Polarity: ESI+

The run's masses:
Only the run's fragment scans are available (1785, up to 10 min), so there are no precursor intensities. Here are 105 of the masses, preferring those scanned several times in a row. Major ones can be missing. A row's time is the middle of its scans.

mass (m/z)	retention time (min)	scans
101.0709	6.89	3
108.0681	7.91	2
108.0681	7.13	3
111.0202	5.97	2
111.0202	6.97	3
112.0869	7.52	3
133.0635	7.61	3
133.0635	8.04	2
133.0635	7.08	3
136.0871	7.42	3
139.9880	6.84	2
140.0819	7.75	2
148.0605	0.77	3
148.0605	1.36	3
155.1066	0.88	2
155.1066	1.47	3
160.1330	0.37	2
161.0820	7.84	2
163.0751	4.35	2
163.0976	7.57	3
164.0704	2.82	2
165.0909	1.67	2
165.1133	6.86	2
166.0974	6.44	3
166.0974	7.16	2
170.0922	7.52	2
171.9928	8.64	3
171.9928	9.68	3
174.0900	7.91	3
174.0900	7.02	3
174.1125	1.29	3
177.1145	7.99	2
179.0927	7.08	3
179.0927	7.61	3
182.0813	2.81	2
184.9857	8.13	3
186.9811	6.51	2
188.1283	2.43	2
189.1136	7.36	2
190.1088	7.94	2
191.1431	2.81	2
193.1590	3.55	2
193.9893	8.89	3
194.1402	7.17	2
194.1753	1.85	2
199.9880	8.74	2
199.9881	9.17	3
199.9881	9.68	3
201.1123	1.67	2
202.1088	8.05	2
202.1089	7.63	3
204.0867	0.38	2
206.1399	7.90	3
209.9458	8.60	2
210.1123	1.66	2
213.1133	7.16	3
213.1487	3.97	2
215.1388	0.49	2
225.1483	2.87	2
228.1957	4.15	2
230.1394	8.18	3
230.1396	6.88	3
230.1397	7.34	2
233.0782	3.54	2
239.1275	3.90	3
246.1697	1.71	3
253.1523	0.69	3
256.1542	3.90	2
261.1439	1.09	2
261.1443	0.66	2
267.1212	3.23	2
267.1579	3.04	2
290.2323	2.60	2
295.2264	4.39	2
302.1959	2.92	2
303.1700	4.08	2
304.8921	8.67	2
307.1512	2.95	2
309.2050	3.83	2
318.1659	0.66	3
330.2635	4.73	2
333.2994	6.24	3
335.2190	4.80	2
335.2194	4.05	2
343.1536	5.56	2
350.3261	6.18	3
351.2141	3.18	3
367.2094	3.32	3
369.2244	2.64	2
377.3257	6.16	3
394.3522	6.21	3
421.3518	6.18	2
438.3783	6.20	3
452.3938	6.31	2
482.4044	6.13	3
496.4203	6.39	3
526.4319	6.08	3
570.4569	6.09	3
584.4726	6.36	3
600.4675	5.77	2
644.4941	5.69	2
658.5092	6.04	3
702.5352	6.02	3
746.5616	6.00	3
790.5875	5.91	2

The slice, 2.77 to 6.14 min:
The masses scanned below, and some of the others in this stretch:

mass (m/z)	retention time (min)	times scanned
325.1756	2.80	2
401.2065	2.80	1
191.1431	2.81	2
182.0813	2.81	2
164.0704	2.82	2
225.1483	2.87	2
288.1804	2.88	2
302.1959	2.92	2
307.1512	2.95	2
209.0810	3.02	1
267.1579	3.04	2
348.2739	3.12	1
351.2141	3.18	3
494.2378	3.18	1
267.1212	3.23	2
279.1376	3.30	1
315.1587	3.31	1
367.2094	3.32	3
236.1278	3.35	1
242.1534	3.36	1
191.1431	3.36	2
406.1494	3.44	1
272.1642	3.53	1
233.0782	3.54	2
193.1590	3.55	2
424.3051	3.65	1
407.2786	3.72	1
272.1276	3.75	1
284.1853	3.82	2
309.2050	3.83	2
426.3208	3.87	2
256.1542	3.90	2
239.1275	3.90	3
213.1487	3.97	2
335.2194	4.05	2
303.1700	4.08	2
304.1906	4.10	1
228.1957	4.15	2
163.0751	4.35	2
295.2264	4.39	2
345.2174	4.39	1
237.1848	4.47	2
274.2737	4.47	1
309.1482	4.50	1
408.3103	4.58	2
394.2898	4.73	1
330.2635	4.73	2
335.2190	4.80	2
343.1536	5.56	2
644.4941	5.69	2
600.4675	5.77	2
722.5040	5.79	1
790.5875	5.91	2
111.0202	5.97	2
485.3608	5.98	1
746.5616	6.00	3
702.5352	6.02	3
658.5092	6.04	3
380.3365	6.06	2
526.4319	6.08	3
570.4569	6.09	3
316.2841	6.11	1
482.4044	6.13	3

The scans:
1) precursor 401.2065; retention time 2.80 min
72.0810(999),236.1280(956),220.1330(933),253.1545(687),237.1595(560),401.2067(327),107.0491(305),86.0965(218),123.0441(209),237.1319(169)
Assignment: Ion C22H29N2O5+, likely [M+H]+ of C22H28N2O5; structure open. Likely class: Phenols.
Structure candidates for C22H28N2O5 [M+H]+, most likely first: O=C(CCc1ccc(O)cc1)NCCCCNC(=O)CCc1ccc(O)c(O)c1 (in silico), p=0.21 | something else, p=0.79
Peak formulas, by exact mass: 72.0810 C4H10N+ | 86.0965 C5H12N+ | 107.0491 C7H7O+ | 123.0441 C7H7O2+ | 220.1330 C13H18NO2+ | 236.1280 C13H18NO3+ | 237.1595 C13H21N2O2+ | 253.1545 C13H21N2O3+ | 401.2067 C22H29N2O5+ (precursor)

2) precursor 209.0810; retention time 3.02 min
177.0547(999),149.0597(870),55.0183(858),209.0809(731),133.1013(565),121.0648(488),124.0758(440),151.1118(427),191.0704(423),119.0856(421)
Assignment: Sinapaldehyde, COc1cc(C=CC=O)cc(OC)c1O or a close isomer (C11H12O4, [M+H]+).
Structure candidates for C11H12O4 [M+H]+, most likely first: Sinapaldehyde, COc1cc(C=CC=O)cc(OC)c1O, p=0.37 | something else, p=0.63
Peak formulas, by exact mass: 55.0183 C3H3O+ | 119.0856 C9H11+ (loss of C2H2O4) | 121.0648 C8H9O+ (loss of C3H4O3) | 149.0597 C9H9O2+ (loss of C2H4O2) | 177.0547 C10H9O3+ (loss of CH4O) | 191.0704 C11H11O3+ (loss of H2O) | 209.0809 C11H13O4+ (precursor)

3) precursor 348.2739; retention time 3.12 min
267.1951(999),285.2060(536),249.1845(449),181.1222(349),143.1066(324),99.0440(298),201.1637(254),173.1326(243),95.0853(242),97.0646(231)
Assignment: Ion C18H38NO5+, likely [M+NH4]+ of C18H34O5; structure open.
Peak formulas, by exact mass: 95.0853 C7H11+ | 97.0646 C6H9O+ | 99.0440 C5H7O2+ | 143.1066 C8H15O2+ | 173.1326 C13H17+ | 181.1222 C11H17O2+ | 201.1637 C15H21+ | 249.1845 C16H25O2+ | 267.1951 C16H27O3+ | 285.2060 C16H29O4+

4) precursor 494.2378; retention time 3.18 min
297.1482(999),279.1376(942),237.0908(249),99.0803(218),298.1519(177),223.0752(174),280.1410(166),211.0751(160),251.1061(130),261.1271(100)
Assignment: Ion C25H36NO9+, likely [M+NH4]+ of C25H32O9; structure open.
Peak formulas, by exact mass: 99.0803 C6H11O+ | 211.0751 C14H11O2+ | 223.0752 C15H11O2+ | 237.0908 C16H13O2+ | 251.1061 C17H15O2+ | 261.1271 C19H17O+ | 297.1482 C19H21O3+

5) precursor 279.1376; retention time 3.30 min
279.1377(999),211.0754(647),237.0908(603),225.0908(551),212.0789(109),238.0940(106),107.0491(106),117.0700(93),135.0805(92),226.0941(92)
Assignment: The ion is C19H19O2+.
Peak formulas, by exact mass: 107.0491 C7H7O+ | 117.0700 C9H9+ | 135.0805 C9H11O+ | 211.0754 C14H11O2+ (loss of C5H8) | 225.0908 C15H13O2+ (loss of C4H6) | 237.0908 C16H13O2+ (loss of C3H6) | 279.1377 C19H19O2+ (precursor)

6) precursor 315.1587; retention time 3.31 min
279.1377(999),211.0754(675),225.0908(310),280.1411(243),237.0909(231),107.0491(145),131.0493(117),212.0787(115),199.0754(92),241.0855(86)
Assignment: The ion is C19H23O4+.
Peak formulas, by exact mass: 107.0491 C7H7O+ | 131.0493 C9H7O+ | 199.0754 C13H11O2+ | 211.0754 C14H11O2+ | 225.0908 C15H13O2+ (loss of C4H10O2) | 237.0909 C16H13O2+ | 241.0855 C15H13O3+ (loss of C4H10O) | 279.1377 C19H19O2+ (loss of 2 H2O)

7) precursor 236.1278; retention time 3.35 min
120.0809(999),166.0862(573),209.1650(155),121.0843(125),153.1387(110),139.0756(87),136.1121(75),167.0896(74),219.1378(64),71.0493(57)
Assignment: C13H17NO3, [M+H]+: Phe-C4:0 or an isomer (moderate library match). CCCC(=O)NC(Cc1ccccc1)C(=O)O.
Peak formulas, by exact mass: 71.0493 C4H7O+ | 120.0809 C8H10N+ | 139.0756 C8H11O2+ (loss of C5H7NO) | 166.0862 C9H12NO2+ (loss of C4H6O)

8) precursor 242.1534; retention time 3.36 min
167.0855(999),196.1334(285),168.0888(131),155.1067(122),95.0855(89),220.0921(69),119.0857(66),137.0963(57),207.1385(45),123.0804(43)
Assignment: The ion is C16H20NO+. Likely class: Benzene and substituted derivatives.
Peak formulas, by exact mass: 95.0855 C7H11+ | 119.0857 C9H11+ | 123.0804 C8H11O+ | 137.0963 C9H13O+ | 167.0855 C13H11+ (loss of C3H9NO)

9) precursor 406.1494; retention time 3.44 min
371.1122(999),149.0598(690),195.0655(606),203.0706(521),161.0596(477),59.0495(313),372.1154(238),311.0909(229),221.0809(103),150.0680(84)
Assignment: The ion is C20H24NO8+.
Peak formulas, by exact mass: 59.0495 C3H7O+ | 149.0598 C9H9O2+ | 161.0596 C10H9O2+ | 195.0655 C10H11O4+ | 203.0706 C12H11O3+ | 221.0809 C12H13O4+ | 311.0909 C18H15O5+ | 371.1122 C20H19O7+ (loss of H2O + NH3)

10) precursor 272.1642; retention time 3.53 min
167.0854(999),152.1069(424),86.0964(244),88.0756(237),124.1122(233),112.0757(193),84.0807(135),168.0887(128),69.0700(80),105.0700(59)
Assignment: The ion is C17H22NO2+. Likely class: Benzene and substituted derivatives.
Peak formulas, by exact mass: 69.0700 C5H9+ | 105.0700 C8H9+ | 152.1069 C9H14NO+ | 167.0854 C13H11+

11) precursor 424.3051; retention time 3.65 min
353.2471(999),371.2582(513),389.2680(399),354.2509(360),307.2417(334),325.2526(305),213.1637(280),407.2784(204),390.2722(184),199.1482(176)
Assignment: Likely 3-alpha-7-beta-12-keto, CC(CCC(=O)O)C1CCC2C3C(O)CC4CC(O)CCC4(C)C3CC(=O)C12C (C24H38O5, [M+NH4]+). Likely class: Steroids and steroid derivatives.
Structure candidates for C24H38O5 [M+NH4]+, most likely first: 3-alpha-7-beta-12-keto, CC(CCC(=O)O)C1CCC2C3C(O)CC4CC(O)CCC4(C)C3CC(=O)C12C, p=0.78 | 3alpha,12beta-Dihydroxy-11-oxo-5beta-cholan-24-oic Acid, CC(CCC(=O)O)C1CCC2C3CCC4CC(O)CCC4(C)C3C(=O)C(O)C12C, p=0.07 | CC(CCC(=O)O)C1CC(=O)C2C3CCC4CC(O)CCC4(C)C3CC(O)C12C, p=0.05 | something else, p=0.10
Peak formulas, by exact mass: 199.1482 C15H19+ | 213.1637 C16H21+ | 307.2417 C23H31+ | 325.2526 C23H33O+ | 353.2471 C24H33O2+ | 371.2582 C24H35O3+ (loss of 2 H2O + NH3) | 389.2680 C24H37O4+ (loss of H2O + NH3) | 407.2784 C24H39O5+ (loss of NH3)

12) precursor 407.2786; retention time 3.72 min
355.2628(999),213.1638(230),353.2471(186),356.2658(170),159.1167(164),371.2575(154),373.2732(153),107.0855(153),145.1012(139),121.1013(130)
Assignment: Elutes with scan 11, and together they fit one molecule, C24H38O5, as [M+NH4]+ there and [M+H]+ here. That would make the ion C24H39O5+.
Peak formulas, by exact mass: 107.0855 C8H11+ | 121.1013 C9H13+ | 145.1012 C11H13+ | 159.1167 C12H15+ | 213.1638 C16H21+ | 353.2471 C24H33O2+ (loss of 3 H2O) | 371.2575 C24H35O3+ (loss of 2 H2O)

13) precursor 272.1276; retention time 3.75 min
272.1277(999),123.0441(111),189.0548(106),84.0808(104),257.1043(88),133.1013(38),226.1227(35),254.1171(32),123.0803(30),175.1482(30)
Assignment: The ion is C16H18NO3+.
Peak formulas, by exact mass: 84.0808 C5H10N+ | 123.0441 C7H7O2+ | 123.0803 C8H11O+ | 133.1013 C10H13+ | 189.0548 C11H9O3+ (loss of C5H9N) | 226.1227 C15H16NO+ (loss of CH2O2) | 254.1171 C16H16NO2+ (loss of H2O) | 257.1043 C15H15NO3+• | 272.1277 C16H18NO3+ (precursor)

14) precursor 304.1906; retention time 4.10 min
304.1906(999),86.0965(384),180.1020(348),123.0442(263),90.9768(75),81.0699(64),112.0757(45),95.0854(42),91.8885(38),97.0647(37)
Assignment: The ion is C18H26NO3+.
Peak formulas, by exact mass: 81.0699 C6H9+ | 86.0965 C5H12N+ | 95.0854 C7H11+ | 97.0647 C6H9O+ | 112.0757 C6H10NO+ | 123.0442 C7H7O2+ | 180.1020 C10H14NO2+ | 304.1906 C18H26NO3+ (precursor)

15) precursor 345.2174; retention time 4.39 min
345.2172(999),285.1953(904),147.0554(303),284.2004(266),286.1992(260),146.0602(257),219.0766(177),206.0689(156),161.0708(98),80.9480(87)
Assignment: Ion C20H29N2O3+, likely [M+H]+ of C20H28N2O3; structure open.
Peak formulas, by exact mass: 146.0602 C9H8NO+ | 147.0554 C8H7N2O+ | 161.0708 C9H9N2O+ | 206.0689 C10H10N2O3+• | 219.0766 C11H11N2O3+ | 284.2004 C19H26NO+ (loss of CH3NO2) | 285.1953 C18H25N2O+ (loss of C2H4O2) | 345.2172 C20H29N2O3+ (precursor)

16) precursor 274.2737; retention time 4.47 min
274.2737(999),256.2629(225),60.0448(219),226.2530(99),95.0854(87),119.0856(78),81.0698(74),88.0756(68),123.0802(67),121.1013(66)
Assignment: The ion is C16H36NO2+.
Peak formulas, by exact mass: 60.0448 C2H6NO+ | 81.0698 C6H9+ | 88.0756 C4H10NO+ | 95.0854 C7H11+ | 121.1013 C9H13+ | 226.2530 C15H32N+ (loss of CH4O2) | 256.2629 C16H34NO+ (loss of H2O) | 274.2737 C16H36NO2+ (precursor)

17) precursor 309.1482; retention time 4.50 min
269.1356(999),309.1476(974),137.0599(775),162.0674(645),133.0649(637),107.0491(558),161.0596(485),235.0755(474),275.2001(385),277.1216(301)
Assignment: Tentative composition C20H21O3+.
Structure candidates for C20H22O4 [M+H-H2O]+, most likely first: Galeon, COc1cc2ccc1Oc1cc(ccc1O)CCC(=O)CCCC2, p=0.10 | something else, p=0.90
Peak formulas, by exact mass: 107.0491 C7H7O+ | 133.0649 C9H9O+ | 137.0599 C8H9O2+ | 161.0596 C10H9O2+ | 162.0674 C10H10O2+• | 235.0755 C16H11O2+ (loss of C4H10O) | 277.1216 C19H17O2+ (loss of CH4O) | 309.1476 C20H21O3+ (precursor)

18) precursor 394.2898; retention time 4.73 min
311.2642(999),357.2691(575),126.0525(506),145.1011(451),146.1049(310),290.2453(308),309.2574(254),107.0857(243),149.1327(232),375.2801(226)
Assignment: Fragments with one fitting formula: 149.1327 C11H17+, 145.1011 C11H13+, 107.0857 C8H11+.

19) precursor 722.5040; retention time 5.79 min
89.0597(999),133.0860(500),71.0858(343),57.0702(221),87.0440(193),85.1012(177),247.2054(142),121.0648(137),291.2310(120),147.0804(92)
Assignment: [M+NH4]+ of C37H68O12; a weak lead is CCCCCCCCCc1ccc(OCCOCCOCCOCCOCCOCCOCCOCCOCCOCCOCCO)cc1 or something close to it. Likely class: Phenol ethers.
Structure candidates for C37H68O12 [M+NH4]+, most likely first: CCCCCCCCCc1ccc(OCCOCCOCCOCCOCCOCCOCCOCCOCCOCCOCCO)cc1, p=0.37 | CCCCCCC(C)(C)c1ccc(OCCOCCOCCOCCOCCOCCOCCOCCOCCOCCOCCO)cc1, p=0.11 | CCC(C)CCC(CC)c1ccc(OCCOCCOCCOCCOCCOCCOCCOCCOCCOCCOCCO)cc1, p=0.06 | something else, p=0.46
Peak formulas, by exact mass: 57.0702 C4H9+ | 71.0858 C5H11+ | 85.1012 C6H13+ | 87.0440 C4H7O2+ | 89.0597 C4H9O2+ | 121.0648 C8H9O+ | 133.0860 C6H13O3+ | 147.0804 C10H11O+ | 247.2054 C17H27O+ | 291.2310 C19H31O2+

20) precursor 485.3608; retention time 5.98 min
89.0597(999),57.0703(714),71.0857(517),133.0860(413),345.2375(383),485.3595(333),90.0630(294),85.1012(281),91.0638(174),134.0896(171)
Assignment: Ion C29H50NaO4+, likely [M+Na]+ of C29H50O4; structure open. Another ion of the same compound would help confirm this.
Peak formulas, by exact mass: 57.0703 C4H9+ | 71.0857 C5H11+ | 85.1012 C6H13+ | 485.3595 C29H50NaO4+ (precursor)

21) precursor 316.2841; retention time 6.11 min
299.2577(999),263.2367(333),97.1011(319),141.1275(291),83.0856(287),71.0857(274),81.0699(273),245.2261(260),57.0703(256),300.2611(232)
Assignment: Level 3: related to the [M+NH4]+ ion of Nephromopsic acid, CCCCCCCCCCCCCC1OC(=O)C(C)C1C(=O)O, with -CO (-27.9949 Da). Ion C18H38NO3+, neutral C18H34O3. The formula is firmer than the structure.
Peak formulas, by exact mass: 57.0703 C4H9+ | 71.0857 C5H11+ | 81.0699 C6H9+ | 83.0856 C6H11+ | 97.1011 C7H13+ | 245.2261 C18H29+ | 263.2367 C18H31O+ (loss of 2 H2O + NH3) | 299.2577 C18H35O3+ (loss of NH3)

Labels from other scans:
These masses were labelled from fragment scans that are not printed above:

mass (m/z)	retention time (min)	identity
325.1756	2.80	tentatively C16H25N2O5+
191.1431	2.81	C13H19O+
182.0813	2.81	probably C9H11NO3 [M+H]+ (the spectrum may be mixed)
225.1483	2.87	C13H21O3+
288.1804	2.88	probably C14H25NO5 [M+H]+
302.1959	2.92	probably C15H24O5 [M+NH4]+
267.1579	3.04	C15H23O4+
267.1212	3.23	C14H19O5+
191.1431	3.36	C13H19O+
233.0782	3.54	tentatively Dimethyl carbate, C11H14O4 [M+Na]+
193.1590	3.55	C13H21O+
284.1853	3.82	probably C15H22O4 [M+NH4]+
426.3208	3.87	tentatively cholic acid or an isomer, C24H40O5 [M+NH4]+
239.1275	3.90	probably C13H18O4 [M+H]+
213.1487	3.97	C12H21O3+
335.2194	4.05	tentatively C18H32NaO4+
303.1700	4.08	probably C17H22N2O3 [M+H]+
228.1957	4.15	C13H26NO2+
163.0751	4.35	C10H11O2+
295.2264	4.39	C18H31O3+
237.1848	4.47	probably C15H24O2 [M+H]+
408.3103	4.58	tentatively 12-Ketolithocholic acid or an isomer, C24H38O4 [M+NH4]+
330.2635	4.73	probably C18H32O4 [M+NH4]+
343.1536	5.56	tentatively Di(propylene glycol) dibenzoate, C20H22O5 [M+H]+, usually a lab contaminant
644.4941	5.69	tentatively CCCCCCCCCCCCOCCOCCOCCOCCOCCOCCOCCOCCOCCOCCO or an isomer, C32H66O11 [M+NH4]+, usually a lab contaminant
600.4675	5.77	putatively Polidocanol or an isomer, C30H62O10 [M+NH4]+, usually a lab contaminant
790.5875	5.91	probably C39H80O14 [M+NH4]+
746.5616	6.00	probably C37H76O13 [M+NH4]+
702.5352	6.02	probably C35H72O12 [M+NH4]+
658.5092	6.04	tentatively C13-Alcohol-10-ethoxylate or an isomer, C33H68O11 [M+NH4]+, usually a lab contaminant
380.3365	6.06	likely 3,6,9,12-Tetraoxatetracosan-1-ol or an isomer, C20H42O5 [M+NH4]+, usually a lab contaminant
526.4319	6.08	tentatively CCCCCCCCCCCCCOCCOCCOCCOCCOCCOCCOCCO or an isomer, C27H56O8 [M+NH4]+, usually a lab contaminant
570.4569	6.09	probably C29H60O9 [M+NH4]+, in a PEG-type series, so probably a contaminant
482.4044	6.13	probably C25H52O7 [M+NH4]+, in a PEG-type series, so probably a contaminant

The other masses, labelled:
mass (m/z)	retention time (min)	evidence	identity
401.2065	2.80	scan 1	probably C22H28N2O5 [M+H]+
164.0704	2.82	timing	probably [M+H-H2O]+ of the molecule that gives 182.0813 (C9H11NO3)
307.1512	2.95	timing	probably [M+Na]+ of the molecule that gives 302.1959 (C15H24O5)
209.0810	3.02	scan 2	Sinapaldehyde or an isomer, C11H12O4 [M+H]+
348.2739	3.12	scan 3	probably C18H34O5 [M+NH4]+
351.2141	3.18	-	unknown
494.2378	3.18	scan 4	probably C25H32O9 [M+NH4]+
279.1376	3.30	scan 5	C19H19O2+
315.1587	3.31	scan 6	C19H23O4+
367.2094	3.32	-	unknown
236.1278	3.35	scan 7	tentatively Phe-C4:0 or an isomer, C13H17NO3 [M+H]+
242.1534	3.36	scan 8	C16H20NO+
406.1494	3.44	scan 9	C20H24NO8+
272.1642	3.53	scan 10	C17H22NO2+
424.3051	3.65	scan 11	likely 3-alpha-7-beta-12-keto, C24H38O5 [M+NH4]+
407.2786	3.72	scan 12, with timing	probably [M+H]+ of the molecule that gives 424.3051 (likely 3-alpha-7-beta-12-keto)
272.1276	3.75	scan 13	C16H18NO3+
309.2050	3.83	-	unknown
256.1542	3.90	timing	probably [M+NH4]+ of the molecule that gives 239.1275 (C13H18O4)
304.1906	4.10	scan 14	C18H26NO3+
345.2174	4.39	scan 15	probably C20H28N2O3 [M+H]+
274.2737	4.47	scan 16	C16H36NO2+
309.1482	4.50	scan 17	tentatively C20H21O3+
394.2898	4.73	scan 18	unknown
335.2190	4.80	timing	probably [M+Na]+ of the molecule that gives 330.2635 (C18H32O4)
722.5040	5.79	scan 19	tentatively CCCCCCCCCc1ccc(OCCOCCOCCOCCOCCOCCOCCOCCOCCOCCOCCO)cc1 or an isomer, C37H68O12 [M+NH4]+, usually a lab contaminant
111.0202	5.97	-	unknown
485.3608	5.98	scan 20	probably C29H50O4 [M+Na]+
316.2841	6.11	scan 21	probably C18H34O3 [M+NH4]+

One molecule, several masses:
- At 2.81 min, 2 masses probably come from one molecule, C9H11NO3: 182.0813 [M+H]+ and 164.0704 [M+H-H2O]+.
- At 2.92 min, 2 masses probably come from one molecule, C15H24O5: 302.1959 [M+NH4]+ and 307.1512 [M+Na]+.
- At 3.65 min, 2 masses probably come from one molecule, likely 3-alpha-7-beta-12-keto (C24H38O5): 424.3051 [M+NH4]+ and 407.2786 [M+H]+.
- At 3.90 min, 2 masses probably come from one molecule, C13H18O4: 239.1275 [M+H]+ and 256.1542 [M+NH4]+.
- At 4.73 min, 2 masses probably come from one molecule, C18H32O4: 330.2635 [M+NH4]+ and 335.2190 [M+Na]+.